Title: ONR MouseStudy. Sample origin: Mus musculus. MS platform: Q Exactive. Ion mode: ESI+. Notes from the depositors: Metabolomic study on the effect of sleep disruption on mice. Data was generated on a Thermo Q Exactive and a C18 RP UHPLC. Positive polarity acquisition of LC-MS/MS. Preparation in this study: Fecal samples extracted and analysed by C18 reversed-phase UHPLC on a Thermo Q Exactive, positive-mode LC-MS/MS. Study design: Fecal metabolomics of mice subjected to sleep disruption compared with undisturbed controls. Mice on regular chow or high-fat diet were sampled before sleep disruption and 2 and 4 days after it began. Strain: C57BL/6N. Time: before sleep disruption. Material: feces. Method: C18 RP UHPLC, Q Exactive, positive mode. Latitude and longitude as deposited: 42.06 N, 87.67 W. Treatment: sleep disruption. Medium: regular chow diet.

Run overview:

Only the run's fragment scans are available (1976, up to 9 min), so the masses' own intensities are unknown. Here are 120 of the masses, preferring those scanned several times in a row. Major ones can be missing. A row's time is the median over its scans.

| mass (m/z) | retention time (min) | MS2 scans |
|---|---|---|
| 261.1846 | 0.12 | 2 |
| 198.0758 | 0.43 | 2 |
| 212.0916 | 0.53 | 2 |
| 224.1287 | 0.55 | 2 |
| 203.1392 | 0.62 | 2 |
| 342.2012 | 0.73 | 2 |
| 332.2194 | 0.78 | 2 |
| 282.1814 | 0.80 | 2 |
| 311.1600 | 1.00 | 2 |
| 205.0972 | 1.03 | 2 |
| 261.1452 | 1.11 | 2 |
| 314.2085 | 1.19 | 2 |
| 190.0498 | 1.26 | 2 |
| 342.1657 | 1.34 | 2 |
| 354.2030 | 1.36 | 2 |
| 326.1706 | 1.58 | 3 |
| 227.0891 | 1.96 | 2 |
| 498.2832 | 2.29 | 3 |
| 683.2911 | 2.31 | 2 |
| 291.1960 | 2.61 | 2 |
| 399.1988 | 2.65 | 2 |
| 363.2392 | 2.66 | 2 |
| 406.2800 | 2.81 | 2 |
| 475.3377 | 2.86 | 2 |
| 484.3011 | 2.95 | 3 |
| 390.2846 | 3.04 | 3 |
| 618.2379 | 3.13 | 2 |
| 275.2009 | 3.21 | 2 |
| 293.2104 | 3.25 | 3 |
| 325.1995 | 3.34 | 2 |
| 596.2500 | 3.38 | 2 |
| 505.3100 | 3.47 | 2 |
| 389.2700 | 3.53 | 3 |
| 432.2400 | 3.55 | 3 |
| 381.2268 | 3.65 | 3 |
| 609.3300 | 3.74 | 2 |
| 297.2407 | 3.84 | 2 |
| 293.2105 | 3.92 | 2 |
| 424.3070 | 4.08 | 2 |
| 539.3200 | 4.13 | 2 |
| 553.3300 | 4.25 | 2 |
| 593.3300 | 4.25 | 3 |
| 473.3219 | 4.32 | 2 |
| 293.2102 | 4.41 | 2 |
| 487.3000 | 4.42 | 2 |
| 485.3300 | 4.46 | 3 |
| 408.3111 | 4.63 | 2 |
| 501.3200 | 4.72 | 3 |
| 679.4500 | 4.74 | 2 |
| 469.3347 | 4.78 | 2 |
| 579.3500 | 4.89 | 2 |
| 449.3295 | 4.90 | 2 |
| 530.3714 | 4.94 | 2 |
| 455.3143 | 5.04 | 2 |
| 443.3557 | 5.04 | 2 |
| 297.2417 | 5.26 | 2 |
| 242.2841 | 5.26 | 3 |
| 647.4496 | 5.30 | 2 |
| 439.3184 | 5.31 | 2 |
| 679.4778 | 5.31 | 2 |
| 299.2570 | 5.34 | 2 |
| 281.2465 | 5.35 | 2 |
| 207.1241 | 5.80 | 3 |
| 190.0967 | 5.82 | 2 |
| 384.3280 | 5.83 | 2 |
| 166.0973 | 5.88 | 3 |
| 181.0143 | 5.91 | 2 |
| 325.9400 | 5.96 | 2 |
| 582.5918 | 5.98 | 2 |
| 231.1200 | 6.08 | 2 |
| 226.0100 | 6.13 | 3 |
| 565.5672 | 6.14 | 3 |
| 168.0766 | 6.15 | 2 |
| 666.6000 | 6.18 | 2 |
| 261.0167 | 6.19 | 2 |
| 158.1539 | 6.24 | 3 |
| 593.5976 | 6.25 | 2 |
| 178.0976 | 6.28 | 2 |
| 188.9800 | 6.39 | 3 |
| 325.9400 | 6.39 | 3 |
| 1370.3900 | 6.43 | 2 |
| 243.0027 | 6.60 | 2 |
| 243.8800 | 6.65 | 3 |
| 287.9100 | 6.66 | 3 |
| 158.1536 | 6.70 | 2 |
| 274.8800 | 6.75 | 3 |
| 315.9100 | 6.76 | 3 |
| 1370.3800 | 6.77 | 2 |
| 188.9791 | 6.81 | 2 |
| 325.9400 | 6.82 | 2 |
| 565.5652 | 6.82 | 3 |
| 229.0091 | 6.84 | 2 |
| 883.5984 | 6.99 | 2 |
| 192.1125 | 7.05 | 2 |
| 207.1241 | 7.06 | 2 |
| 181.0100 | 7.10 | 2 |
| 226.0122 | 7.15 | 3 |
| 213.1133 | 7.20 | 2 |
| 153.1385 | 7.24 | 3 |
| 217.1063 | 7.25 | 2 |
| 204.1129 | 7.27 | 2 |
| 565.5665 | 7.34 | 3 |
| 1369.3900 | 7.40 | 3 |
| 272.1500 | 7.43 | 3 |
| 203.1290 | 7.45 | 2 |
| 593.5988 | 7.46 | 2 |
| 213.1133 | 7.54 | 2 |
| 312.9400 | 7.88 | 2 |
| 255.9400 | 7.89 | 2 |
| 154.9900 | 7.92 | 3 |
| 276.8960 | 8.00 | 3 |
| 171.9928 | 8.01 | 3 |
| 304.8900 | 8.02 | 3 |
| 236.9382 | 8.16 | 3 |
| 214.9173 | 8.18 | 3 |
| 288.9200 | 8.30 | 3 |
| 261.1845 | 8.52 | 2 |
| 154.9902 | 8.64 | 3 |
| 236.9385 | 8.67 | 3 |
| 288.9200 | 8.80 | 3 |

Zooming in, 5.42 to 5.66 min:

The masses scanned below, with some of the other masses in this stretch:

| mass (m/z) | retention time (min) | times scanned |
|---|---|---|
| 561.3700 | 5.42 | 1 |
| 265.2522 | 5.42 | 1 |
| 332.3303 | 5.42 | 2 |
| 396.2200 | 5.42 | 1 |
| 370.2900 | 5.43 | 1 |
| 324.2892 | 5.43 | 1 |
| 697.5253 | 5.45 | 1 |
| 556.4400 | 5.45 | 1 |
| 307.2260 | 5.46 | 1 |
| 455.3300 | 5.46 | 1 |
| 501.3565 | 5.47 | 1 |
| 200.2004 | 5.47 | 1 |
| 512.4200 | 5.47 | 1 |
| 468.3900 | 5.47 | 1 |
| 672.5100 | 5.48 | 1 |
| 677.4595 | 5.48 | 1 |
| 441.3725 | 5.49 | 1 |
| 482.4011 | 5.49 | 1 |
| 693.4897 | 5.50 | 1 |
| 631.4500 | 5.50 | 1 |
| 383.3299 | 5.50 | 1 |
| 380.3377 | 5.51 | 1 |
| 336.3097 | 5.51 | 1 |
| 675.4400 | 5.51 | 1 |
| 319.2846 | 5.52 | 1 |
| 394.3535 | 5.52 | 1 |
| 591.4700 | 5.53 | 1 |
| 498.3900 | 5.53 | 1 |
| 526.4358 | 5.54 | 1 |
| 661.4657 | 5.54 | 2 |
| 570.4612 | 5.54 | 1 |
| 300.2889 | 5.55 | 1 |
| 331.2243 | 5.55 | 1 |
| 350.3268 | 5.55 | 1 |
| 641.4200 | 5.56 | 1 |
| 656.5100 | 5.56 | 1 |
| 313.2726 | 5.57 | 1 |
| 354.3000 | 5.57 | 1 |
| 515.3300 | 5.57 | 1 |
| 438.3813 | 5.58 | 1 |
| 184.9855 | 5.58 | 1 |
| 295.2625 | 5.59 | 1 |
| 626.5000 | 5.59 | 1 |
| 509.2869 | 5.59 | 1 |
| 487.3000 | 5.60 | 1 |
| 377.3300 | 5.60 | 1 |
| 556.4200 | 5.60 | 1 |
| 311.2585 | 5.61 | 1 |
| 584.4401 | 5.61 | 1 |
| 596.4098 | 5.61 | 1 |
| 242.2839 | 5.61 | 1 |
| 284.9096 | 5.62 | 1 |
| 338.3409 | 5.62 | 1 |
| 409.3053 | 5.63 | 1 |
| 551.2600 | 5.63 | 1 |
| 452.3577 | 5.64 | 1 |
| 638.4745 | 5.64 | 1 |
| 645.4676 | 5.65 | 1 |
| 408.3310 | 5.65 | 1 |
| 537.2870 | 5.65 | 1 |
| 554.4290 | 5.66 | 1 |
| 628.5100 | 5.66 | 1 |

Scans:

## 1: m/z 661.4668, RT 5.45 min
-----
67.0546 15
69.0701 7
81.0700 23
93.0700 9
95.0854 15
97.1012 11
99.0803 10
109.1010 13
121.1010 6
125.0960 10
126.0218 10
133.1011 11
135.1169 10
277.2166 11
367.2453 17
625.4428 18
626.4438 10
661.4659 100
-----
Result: Precursor loses 2 H2O to 625.4428. Formula candidates: C39H65O8+ 0.88. Top candidate: [M+H]+ of C39H64O8. Assuming C39H65O8+: peaks explained: 625.4428 C39H61O6+, 367.2453 C21H35O5+, 277.2166 C18H29O2+, 135.1169 C10H15+, 125.0960 C8H13O+, 109.1010 C8H13+, 99.0803 C6H11O+, 97.1012 C7H13+, 95.0854 C7H11+, 93.0700 C7H9+, 81.0700 C6H9+, 69.0701 C5H9+, 67.0546 C5H7+.

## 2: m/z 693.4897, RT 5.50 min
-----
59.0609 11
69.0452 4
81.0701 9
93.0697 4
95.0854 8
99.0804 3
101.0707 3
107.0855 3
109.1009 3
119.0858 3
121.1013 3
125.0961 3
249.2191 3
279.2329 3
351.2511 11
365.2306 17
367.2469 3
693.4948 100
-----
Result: Fragments with one fitting formula: 119.0858 C9H11+, 109.1009 C8H13+, 107.0855 C8H11+, 101.0707 C4H9N2O+, 95.0854 C7H11+, 93.0697 C7H9+, 81.0701 C6H9+, 69.0452 C3H5N2+, 59.0609 C2H7N2+.

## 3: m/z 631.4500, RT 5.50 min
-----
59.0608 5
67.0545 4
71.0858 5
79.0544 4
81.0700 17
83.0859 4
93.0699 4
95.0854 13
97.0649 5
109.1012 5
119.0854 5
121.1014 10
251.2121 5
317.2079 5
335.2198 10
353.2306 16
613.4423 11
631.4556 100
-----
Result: Ion formula probably C36H64NaO7+. This scan alone may not settle the call.
Peak formulas, by exact mass: 67.0545 C5H7+; 71.0858 C5H11+; 79.0544 C6H7+; 81.0700 C6H9+; 83.0859 C6H11+; 93.0699 C7H9+; 95.0854 C7H11+; 97.0649 C6H9O+; 109.1012 C8H13+; 119.0854 C9H11+; 317.2079 C18H30NaO3+; 613.4423 C36H62NaO6+; 631.4556 precursor

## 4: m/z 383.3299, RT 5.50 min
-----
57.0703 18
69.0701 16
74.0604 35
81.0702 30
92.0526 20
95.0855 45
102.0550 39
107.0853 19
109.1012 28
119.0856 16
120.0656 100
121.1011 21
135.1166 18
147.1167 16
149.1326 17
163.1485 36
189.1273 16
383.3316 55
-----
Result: Composition C27H43O+; not identified further.
Peak formulas, by exact mass: 57.0703 C4H9+; 69.0701 C5H9+; 81.0702 C6H9+; 95.0855 C7H11+; 107.0853 C8H11+; 109.1012 C8H13+; 119.0856 C9H11+; 135.1166 C10H15+; 147.1167 C11H15+; 149.1326 C11H17+; 163.1485 C12H19+; 189.1273 C13H17O+; 383.3316 precursor

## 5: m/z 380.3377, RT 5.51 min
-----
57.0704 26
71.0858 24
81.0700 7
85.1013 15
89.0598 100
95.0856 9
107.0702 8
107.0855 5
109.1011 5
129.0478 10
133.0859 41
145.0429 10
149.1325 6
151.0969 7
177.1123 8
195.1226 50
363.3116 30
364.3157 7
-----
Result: Likely 3,6,9,12-Tetraoxatetracosan-1-ol, CCCCCCCCCCCCOCCOCCOCCOCCO or a close isomer (C20H42O5, [M+NH4]+). Class: Organooxygen compounds.
Peak formulas, by exact mass: 57.0704 C4H9+; 71.0858 C5H11+; 81.0700 C6H9+; 85.1013 C6H13+; 95.0856 C7H11+; 107.0702 C4H11O3+; 107.0855 C8H11+; 109.1011 C8H13+; 149.1325 C11H17+; 151.0969 C6H15O4+; 195.1226 C8H19O5+; 363.3116 C20H43O5+

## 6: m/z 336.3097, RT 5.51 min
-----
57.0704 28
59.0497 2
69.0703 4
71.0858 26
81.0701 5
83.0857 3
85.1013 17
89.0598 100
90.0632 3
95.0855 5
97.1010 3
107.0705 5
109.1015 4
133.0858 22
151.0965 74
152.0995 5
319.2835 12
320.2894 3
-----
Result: Likely Triethylene Glycol Monododecyl Ether, CCCCCCCCCCCCOCCOCCOCCO or a close isomer (C18H38O4, [M+NH4]+). Class: Organooxygen compounds.
Peak formulas, by exact mass: 57.0704 C4H9+; 71.0858 C5H11+; 81.0701 C6H9+; 85.1013 C6H13+; 95.0855 C7H11+; 107.0705 C4H11O3+; 151.0965 C6H15O4+; 319.2835 C18H39O4+

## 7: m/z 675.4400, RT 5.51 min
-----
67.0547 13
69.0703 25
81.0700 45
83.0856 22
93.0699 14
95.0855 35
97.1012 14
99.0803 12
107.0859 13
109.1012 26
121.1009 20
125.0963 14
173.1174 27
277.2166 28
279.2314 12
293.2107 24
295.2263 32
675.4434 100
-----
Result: Fragments with one fitting formula: 109.1012 C8H13+, 107.0859 C8H11+, 97.1012 C7H13+, 95.0855 C7H11+, 93.0699 C7H9+, 83.0856 C6H11+, 81.0700 C6H9+, 69.0703 C5H9+, 67.0547 C5H7+.

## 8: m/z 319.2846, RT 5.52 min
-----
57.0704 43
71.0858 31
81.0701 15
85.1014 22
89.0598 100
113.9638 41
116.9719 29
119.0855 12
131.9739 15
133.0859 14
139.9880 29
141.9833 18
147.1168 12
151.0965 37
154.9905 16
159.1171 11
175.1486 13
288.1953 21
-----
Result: Elutes with scan 6, and the two masses fit one molecule, C18H38O4, as [M+NH4]+ there and [M+H]+ here. Tentatively Triethylene Glycol Monododecyl Ether, CCCCCCCCCCCCOCCOCCOCCO or a related isomer (C18H38O4, [M+H]+). Class: Organooxygen compounds.
Possible structures for C18H38O4 [M+H]+ (probability): Triethylene Glycol Monododecyl Ether, CCCCCCCCCCCCOCCOCCOCCO 0.27; other 0.73
Peak formulas, by exact mass: 57.0704 C4H9+; 71.0858 C5H11+; 81.0701 C6H9+; 85.1014 C6H13+; 119.0855 C9H11+; 147.1168 C11H15+; 151.0965 C6H15O4+; 175.1486 C13H19+

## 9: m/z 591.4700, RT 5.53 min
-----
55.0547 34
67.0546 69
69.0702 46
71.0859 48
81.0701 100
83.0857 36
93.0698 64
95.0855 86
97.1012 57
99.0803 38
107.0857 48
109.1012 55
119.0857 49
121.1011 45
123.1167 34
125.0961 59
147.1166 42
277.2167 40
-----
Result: Fragments with one fitting formula: 147.1166 C11H15+, 123.1167 C9H15+, 119.0857 C9H11+, 109.1012 C8H13+, 107.0857 C8H11+, 97.1012 C7H13+, 95.0855 C7H11+, 93.0698 C7H9+, 83.0857 C6H11+, 81.0701 C6H9+, 71.0859 C5H11+, 69.0702 C5H9+, 67.0546 C5H7+, 55.0547 C4H7+. Formula candidates: C33H68O6P+ 0.13; C35H63N2O5+ 0.10.

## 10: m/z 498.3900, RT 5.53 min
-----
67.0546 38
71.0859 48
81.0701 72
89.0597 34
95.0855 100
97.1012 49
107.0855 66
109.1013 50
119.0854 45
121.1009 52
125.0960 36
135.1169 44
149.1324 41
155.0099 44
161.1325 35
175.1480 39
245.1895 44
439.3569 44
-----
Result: Fragments with one fitting formula: 161.1325 C12H17+, 149.1324 C11H17+, 135.1169 C10H15+, 119.0854 C9H11+, 109.1013 C8H13+, 107.0855 C8H11+, 97.1012 C7H13+, 95.0855 C7H11+, 89.0597 C4H9O2+, 81.0701 C6H9+, 71.0859 C5H11+, 67.0546 C5H7+. Formula candidates: C27H52N3O5+ 0.20; C32H52NO3+ 0.11.

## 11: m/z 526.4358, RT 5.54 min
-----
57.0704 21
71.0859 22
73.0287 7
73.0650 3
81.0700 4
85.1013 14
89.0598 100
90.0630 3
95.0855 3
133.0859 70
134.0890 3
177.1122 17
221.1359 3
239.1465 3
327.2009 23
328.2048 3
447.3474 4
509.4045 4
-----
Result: Tentatively CCCCCCCCCCCCCOCCOCCOCCOCCOCCOCCOCCO or a related isomer (C27H56O8, [M+NH4]+). Class: Organooxygen compounds.
Peak formulas, by exact mass: 57.0704 C4H9+; 71.0859 C5H11+; 73.0287 C3H5O2+; 85.1013 C6H13+; 327.2009 C14H31O8+; 509.4045 C27H57O8+

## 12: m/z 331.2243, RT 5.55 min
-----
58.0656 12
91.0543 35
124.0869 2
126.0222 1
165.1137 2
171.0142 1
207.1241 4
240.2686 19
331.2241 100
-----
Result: Composition C19H32NaO3+; not identified further. This ion alone may not settle the call.

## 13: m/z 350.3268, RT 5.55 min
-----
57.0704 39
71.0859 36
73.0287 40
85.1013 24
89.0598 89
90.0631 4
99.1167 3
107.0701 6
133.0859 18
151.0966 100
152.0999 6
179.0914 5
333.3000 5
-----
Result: Tentatively 2-[2-(2-tridecoxyethoxy)ethoxy]ethanol, CCCCCCCCCCCCCOCCOCCOCCO or a related isomer (C19H40O4, [M+NH4]+). Class: Organooxygen compounds.
Peak formulas, by exact mass: 57.0704 C4H9+; 71.0859 C5H11+; 73.0287 C3H5O2+; 85.1013 C6H13+; 107.0701 C4H11O3+; 151.0966 C6H15O4+; 333.3000 C19H41O4+

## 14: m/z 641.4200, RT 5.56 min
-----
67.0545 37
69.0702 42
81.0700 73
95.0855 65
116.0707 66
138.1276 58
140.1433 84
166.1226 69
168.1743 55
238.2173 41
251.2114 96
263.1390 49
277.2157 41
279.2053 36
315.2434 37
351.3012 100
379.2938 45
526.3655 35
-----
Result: Fragments with one fitting formula: 168.1743 C11H22N+, 140.1433 C9H18N+, 138.1276 C9H16N+, 116.0707 C5H10NO2+, 95.0855 C7H11+, 81.0700 C6H9+, 69.0702 C5H9+, 67.0545 C5H7+.

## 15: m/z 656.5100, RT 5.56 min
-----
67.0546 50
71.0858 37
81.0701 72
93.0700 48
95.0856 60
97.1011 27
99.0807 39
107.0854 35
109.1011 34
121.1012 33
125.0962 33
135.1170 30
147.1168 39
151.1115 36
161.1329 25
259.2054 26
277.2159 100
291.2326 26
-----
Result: Likely formula C37H66O8 ([M+NH4]+, ion C37H70NO8+).
Peak formulas, by exact mass: 67.0546 C5H7+; 71.0858 C5H11+; 81.0701 C6H9+; 93.0700 C7H9+; 95.0856 C7H11+; 97.1011 C7H13+; 99.0807 C6H11O+; 107.0854 C8H11+; 109.1011 C8H13+; 125.0962 C8H13O+; 135.1170 C10H15+; 147.1168 C11H15+; 151.1115 C10H15O+; 161.1329 C12H17+; 259.2054 C18H27O+; 277.2159 C18H29O2+; 291.2326 C19H31O2+

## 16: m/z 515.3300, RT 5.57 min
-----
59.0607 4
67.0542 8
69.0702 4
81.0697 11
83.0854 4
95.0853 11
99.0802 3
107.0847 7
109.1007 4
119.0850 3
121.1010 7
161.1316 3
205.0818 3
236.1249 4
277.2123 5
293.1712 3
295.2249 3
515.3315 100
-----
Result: Fragments with one fitting formula: 119.0850 C9H11+, 109.1007 C8H13+, 95.0853 C7H11+, 83.0854 C6H11+, 81.0697 C6H9+, 69.0702 C5H9+, 67.0542 C5H7+, 59.0607 C2H7N2+.

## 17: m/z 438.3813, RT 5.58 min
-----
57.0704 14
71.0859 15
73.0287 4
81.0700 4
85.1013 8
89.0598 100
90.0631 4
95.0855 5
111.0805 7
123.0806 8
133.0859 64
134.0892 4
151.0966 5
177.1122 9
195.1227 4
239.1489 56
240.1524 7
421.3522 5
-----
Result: Likely formula C23H48O6 ([M+NH4]+, ion C23H52NO6+). Class: Organooxygen compounds.
Possible structures for C23H48O6 [M+NH4]+ (probability): 2-[2-[2-[2-(2-tridecoxyethoxy)ethoxy]ethoxy]ethoxy]ethanol, CCCCCCCCCCCCCOCCOCCOCCOCCOCCO 0.13; CCCCCCCCCCCC(C)OCCOCCOCCOCCOCCO (in silico) 0.08; CCCCCCCC(CCCCC)OCCOCCOCCOCCOCCO 0.03; other 0.76
Peak formulas, by exact mass: 57.0704 C4H9+; 71.0859 C5H11+; 85.1013 C6H13+; 95.0855 C7H11+; 111.0805 C7H11O+; 123.0806 C8H11O+; 151.0966 C6H15O4+; 195.1227 C8H19O5+; 239.1489 C10H23O6+; 421.3522 C23H49O6+

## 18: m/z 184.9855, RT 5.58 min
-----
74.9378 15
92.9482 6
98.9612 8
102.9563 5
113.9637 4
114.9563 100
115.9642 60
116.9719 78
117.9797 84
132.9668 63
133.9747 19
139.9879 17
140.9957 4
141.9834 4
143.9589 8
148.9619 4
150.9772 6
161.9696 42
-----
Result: Reads as inorganic or metal-containing ion.

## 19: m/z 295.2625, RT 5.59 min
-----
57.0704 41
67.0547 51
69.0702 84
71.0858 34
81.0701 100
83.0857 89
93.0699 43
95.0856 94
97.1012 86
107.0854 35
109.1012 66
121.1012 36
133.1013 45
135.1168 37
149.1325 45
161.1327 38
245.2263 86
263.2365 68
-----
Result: A weak lead: FA 18:1;O methyl ester, C19H36O3, [M+H-H2O]+.
Peak formulas, by exact mass: 57.0704 C4H9+; 67.0547 C5H7+; 69.0702 C5H9+; 71.0858 C5H11+; 81.0701 C6H9+; 83.0857 C6H11+; 93.0699 C7H9+; 95.0856 C7H11+; 97.1012 C7H13+; 107.0854 C8H11+; 109.1012 C8H13+; 135.1168 C10H15+; 149.1325 C11H17+; 161.1327 C12H17+; 245.2263 C18H29+; 263.2365 C18H31O+

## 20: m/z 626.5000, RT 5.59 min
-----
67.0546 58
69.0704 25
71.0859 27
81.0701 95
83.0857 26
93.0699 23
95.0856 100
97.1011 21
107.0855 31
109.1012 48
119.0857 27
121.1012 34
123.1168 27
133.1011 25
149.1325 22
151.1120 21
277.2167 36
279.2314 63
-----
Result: Likely formula C36H64O7 ([M+NH4]+, ion C36H68NO7+). Class: Fatty Acyls.
Peak formulas, by exact mass: 67.0546 C5H7+; 69.0704 C5H9+; 71.0859 C5H11+; 81.0701 C6H9+; 83.0857 C6H11+; 93.0699 C7H9+; 95.0856 C7H11+; 97.1011 C7H13+; 107.0855 C8H11+; 109.1012 C8H13+; 119.0857 C9H11+; 123.1168 C9H15+; 149.1325 C11H17+; 151.1120 C10H15O+; 277.2167 C18H29O2+; 279.2314 C18H31O2+

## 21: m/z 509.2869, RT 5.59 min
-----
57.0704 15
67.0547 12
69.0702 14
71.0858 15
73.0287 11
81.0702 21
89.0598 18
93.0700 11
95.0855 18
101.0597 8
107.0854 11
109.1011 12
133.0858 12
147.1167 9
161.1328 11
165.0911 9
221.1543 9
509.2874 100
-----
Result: Likely formula C29H42O6 ([M+Na]+, ion C29H42NaO6+). This ion alone may not settle the call.
Peak formulas, by exact mass: 57.0704 C4H9+; 67.0547 C5H7+; 69.0702 C5H9+; 71.0858 C5H11+; 73.0287 C3H5O2+; 81.0702 C6H9+; 93.0700 C7H9+; 95.0855 C7H11+; 101.0597 C5H9O2+; 107.0854 C8H11+; 109.1011 C8H13+; 147.1167 C11H15+; 161.1328 C12H17+; 165.0911 C10H13O2+; 221.1543 C14H21O2+; 509.2874 precursor

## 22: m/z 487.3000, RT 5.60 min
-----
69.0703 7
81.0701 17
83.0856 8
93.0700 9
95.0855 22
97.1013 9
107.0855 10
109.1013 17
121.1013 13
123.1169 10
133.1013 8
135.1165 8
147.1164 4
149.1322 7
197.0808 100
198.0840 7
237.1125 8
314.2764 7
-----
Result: Fragments with one fitting formula: 149.1322 C11H17+, 135.1165 C10H15+, 123.1169 C9H15+, 109.1013 C8H13+, 107.0855 C8H11+, 97.1013 C7H13+, 95.0855 C7H11+, 93.0700 C7H9+, 83.0856 C6H11+, 81.0701 C6H9+, 69.0703 C5H9+. Formula candidates: C24H43N2O8+ 0.15.

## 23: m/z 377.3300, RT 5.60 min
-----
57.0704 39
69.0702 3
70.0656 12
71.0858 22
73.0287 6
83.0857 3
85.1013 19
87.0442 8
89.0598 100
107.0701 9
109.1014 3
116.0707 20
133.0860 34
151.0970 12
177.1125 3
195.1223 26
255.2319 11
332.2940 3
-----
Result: Fragments with one fitting formula: 116.0707 C5H10NO2+, 107.0701 C4H11O3+, 89.0598 C4H9O2+, 87.0442 C4H7O2+, 85.1013 C6H13+, 73.0287 C3H5O2+, 71.0858 C5H11+, 70.0656 C4H8N+, 57.0704 C4H9+.

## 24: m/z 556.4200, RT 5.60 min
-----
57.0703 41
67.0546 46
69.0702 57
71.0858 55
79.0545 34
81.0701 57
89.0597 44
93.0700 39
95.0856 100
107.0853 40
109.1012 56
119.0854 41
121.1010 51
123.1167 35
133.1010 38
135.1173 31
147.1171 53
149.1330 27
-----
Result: C31H58NO7+ fits the precursor's mass; [M+NH4]+ of C31H54O7. Structure not assigned.
Peak formulas, by exact mass: 57.0703 C4H9+; 67.0546 C5H7+; 69.0702 C5H9+; 71.0858 C5H11+; 79.0545 C6H7+; 81.0701 C6H9+; 93.0700 C7H9+; 95.0856 C7H11+; 107.0853 C8H11+; 109.1012 C8H13+; 119.0854 C9H11+; 123.1167 C9H15+; 135.1173 C10H15+; 147.1171 C11H15+; 149.1330 C11H17+

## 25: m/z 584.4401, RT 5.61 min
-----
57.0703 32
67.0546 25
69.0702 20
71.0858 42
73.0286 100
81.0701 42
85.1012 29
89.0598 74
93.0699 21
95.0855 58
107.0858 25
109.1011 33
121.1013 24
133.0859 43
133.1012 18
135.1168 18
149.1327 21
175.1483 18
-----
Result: Likely formula C29H58O10 ([M+NH4]+, ion C29H62NO10+). This scan alone may not settle the call.
Possible structures for C29H58O10 [M+NH4]+ (probability): CCCCCCCCCCCC1OCC(COCCOCCOCCOCCOCCOCCOCCO)O1 0.06; CCCCCCCCCCCCOCCOCCOCCOCCOCCOCCOCCOCCOC=O (in silico) 0.05; CCCCCCCCCCOCCOCCOCCOCCOCCOCCOCCOCCC(=O)OCC 0.03; other 0.86
Peak formulas, by exact mass: 57.0703 C4H9+; 67.0546 C5H7+; 69.0702 C5H9+; 71.0858 C5H11+; 73.0286 C3H5O2+; 81.0701 C6H9+; 85.1012 C6H13+; 89.0598 C4H9O2+; 93.0699 C7H9+; 95.0855 C7H11+; 107.0858 C8H11+; 109.1011 C8H13+; 135.1168 C10H15+; 149.1327 C11H17+; 175.1483 C13H19+

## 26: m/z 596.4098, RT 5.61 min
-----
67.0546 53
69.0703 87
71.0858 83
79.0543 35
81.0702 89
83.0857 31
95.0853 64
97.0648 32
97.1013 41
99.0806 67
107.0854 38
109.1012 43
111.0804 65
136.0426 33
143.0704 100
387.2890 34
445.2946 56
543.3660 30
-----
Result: Fragments with one fitting formula: 109.1012 C8H13+, 107.0854 C8H11+, 97.1013 C7H13+, 95.0853 C7H11+, 83.0857 C6H11+, 81.0702 C6H9+, 79.0543 C6H7+, 71.0858 C5H11+, 69.0703 C5H9+, 67.0546 C5H7+. Formula candidates: C40H54NO3+ 0.24; C33H59NO6P+ 0.15.

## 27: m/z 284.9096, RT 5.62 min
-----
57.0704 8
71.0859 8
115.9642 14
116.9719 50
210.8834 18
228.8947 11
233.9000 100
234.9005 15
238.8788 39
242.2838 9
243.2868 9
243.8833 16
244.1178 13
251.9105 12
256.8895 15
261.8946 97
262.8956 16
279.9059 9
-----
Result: Reads as inorganic or metal-containing ion.

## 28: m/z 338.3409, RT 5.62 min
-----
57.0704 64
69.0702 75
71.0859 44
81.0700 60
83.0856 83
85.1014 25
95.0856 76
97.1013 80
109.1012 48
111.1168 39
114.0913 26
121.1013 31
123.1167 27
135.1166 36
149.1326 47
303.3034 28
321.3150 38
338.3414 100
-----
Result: Likely formula C22H43NO ([M+H]+, ion C22H44NO+). Class: Fatty Acyls.
Peak formulas, by exact mass: 57.0704 C4H9+; 69.0702 C5H9+; 71.0859 C5H11+; 81.0700 C6H9+; 83.0856 C6H11+; 85.1014 C6H13+; 95.0856 C7H11+; 97.1013 C7H13+; 109.1012 C8H13+; 111.1168 C8H15+; 114.0913 C6H12NO+; 123.1167 C9H15+; 135.1166 C10H15+; 149.1326 C11H17+; 303.3034 C22H39+; 321.3150 C22H41O+; 338.3414 precursor

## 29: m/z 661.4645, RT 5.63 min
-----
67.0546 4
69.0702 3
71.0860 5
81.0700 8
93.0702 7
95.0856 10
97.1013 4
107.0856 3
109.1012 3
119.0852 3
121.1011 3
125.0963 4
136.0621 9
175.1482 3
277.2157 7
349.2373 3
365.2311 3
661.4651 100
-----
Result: Appears at about the same time as scan 15, and the two masses fit one molecule, C37H66O8, as [M+NH4]+ there and [M+Na]+ here. That would make the ion C37H66NaO8+.
Peak formulas, by exact mass: 67.0546 C5H7+; 69.0702 C5H9+; 71.0860 C5H11+; 81.0700 C6H9+; 93.0702 C7H9+; 95.0856 C7H11+; 97.1013 C7H13+; 107.0856 C8H11+; 109.1012 C8H13+; 119.0852 C9H11+; 125.0963 C8H13O+; 175.1482 C13H19+; 661.4651 precursor

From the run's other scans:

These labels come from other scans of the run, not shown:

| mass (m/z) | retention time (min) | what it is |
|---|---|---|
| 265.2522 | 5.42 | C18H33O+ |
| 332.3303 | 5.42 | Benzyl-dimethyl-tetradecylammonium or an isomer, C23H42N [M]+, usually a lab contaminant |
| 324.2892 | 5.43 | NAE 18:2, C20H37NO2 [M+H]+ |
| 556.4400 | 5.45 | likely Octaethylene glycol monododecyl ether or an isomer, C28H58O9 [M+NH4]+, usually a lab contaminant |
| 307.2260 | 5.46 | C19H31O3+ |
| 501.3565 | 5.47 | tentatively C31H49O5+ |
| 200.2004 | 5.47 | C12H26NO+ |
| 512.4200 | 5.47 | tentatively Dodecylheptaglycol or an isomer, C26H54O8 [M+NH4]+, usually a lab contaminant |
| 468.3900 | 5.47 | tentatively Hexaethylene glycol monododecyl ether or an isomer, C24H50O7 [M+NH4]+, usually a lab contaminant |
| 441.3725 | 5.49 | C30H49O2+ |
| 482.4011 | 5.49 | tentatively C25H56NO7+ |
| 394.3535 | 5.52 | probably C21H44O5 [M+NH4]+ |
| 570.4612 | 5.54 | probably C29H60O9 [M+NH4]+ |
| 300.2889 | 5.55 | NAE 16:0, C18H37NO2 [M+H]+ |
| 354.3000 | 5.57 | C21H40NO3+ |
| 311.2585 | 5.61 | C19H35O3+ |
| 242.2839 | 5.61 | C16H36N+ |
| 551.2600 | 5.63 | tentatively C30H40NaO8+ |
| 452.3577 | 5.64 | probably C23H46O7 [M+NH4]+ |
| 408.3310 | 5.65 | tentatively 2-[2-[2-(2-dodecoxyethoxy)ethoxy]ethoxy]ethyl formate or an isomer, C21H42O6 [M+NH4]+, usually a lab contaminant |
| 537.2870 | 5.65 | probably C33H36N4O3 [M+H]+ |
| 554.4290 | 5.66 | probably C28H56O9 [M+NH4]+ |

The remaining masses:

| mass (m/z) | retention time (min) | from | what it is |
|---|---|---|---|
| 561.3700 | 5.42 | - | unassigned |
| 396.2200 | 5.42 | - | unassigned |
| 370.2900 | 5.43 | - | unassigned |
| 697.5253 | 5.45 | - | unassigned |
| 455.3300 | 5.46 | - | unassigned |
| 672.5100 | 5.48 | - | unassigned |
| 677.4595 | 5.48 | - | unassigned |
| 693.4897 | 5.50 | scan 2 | unassigned |
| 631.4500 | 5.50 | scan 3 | tentatively C36H64NaO7+ |
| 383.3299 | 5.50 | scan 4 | C27H43O+ |
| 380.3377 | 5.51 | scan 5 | likely 3,6,9,12-Tetraoxatetracosan-1-ol or an isomer, C20H42O5 [M+NH4]+, usually a lab contaminant |
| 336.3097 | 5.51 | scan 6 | likely Triethylene Glycol Monododecyl Ether or an isomer, C18H38O4 [M+NH4]+, usually a lab contaminant |
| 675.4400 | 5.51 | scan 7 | unassigned |
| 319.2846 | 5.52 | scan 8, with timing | probably [M+H]+ of the molecule that gives 336.3097 (likely Triethylene Glycol Monododecyl Ether or an isomer), usually a lab contaminant |
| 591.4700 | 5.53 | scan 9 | unassigned |
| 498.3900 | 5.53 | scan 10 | unassigned |
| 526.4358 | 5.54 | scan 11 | tentatively CCCCCCCCCCCCCOCCOCCOCCOCCOCCOCCOCCO or an isomer, C27H56O8 [M+NH4]+, usually a lab contaminant |
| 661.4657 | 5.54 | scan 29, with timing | probably [M+Na]+ of the molecule that gives 656.5100 (C37H66O8) |
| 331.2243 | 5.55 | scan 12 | probably C19H32NaO3+ |
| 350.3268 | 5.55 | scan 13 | tentatively 2-[2-(2-tridecoxyethoxy)ethoxy]ethanol or an isomer, C19H40O4 [M+NH4]+, usually a lab contaminant |
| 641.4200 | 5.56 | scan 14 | unassigned |
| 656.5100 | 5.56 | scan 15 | probably C37H66O8 [M+NH4]+ |
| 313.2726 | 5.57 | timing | probably [M+H]+ of the molecule that gives 295.2625 (tentatively FA 18:1;O methyl ester) |
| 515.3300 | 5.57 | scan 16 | unassigned |
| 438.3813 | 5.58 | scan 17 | probably C23H48O6 [M+NH4]+ |
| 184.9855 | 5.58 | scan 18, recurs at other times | probably an inorganic or metal-containing ion (perhaps background, or a peak's tail) |
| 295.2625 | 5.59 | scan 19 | tentatively FA 18:1;O methyl ester, C19H36O3 [M+H-H2O]+ |
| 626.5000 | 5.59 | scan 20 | probably C36H64O7 [M+NH4]+ |
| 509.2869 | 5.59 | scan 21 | probably C29H42O6 [M+Na]+ |
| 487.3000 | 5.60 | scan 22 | unassigned |
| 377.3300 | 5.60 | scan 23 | unassigned |
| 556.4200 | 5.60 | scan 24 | probably C31H54O7 [M+NH4]+ |
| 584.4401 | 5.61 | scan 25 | probably C29H58O10 [M+NH4]+ |
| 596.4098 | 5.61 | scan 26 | unassigned |
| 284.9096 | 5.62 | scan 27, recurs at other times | probably an inorganic or metal-containing ion (perhaps background, or a peak's tail) |
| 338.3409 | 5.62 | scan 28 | probably C22H43NO [M+H]+ |
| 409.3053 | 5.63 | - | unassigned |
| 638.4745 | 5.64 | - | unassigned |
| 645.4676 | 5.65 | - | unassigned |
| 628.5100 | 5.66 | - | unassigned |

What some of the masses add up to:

- At 5.51 min, 2 masses probably come from one molecule, likely Triethylene Glycol Monododecyl Ether or an isomer (C18H38O4), usually a lab contaminant: 336.3097 [M+NH4]+ and 319.2846 [M+H]+.
- At 5.56 min, 2 masses probably come from one molecule, C37H66O8: 656.5100 [M+NH4]+ and 661.4657 [M+Na]+.
- At 5.59 min, 2 masses probably come from one molecule, tentatively FA 18:1;O methyl ester (C19H36O3): 295.2625 [M+H-H2O]+ and 313.2726 [M+H]+.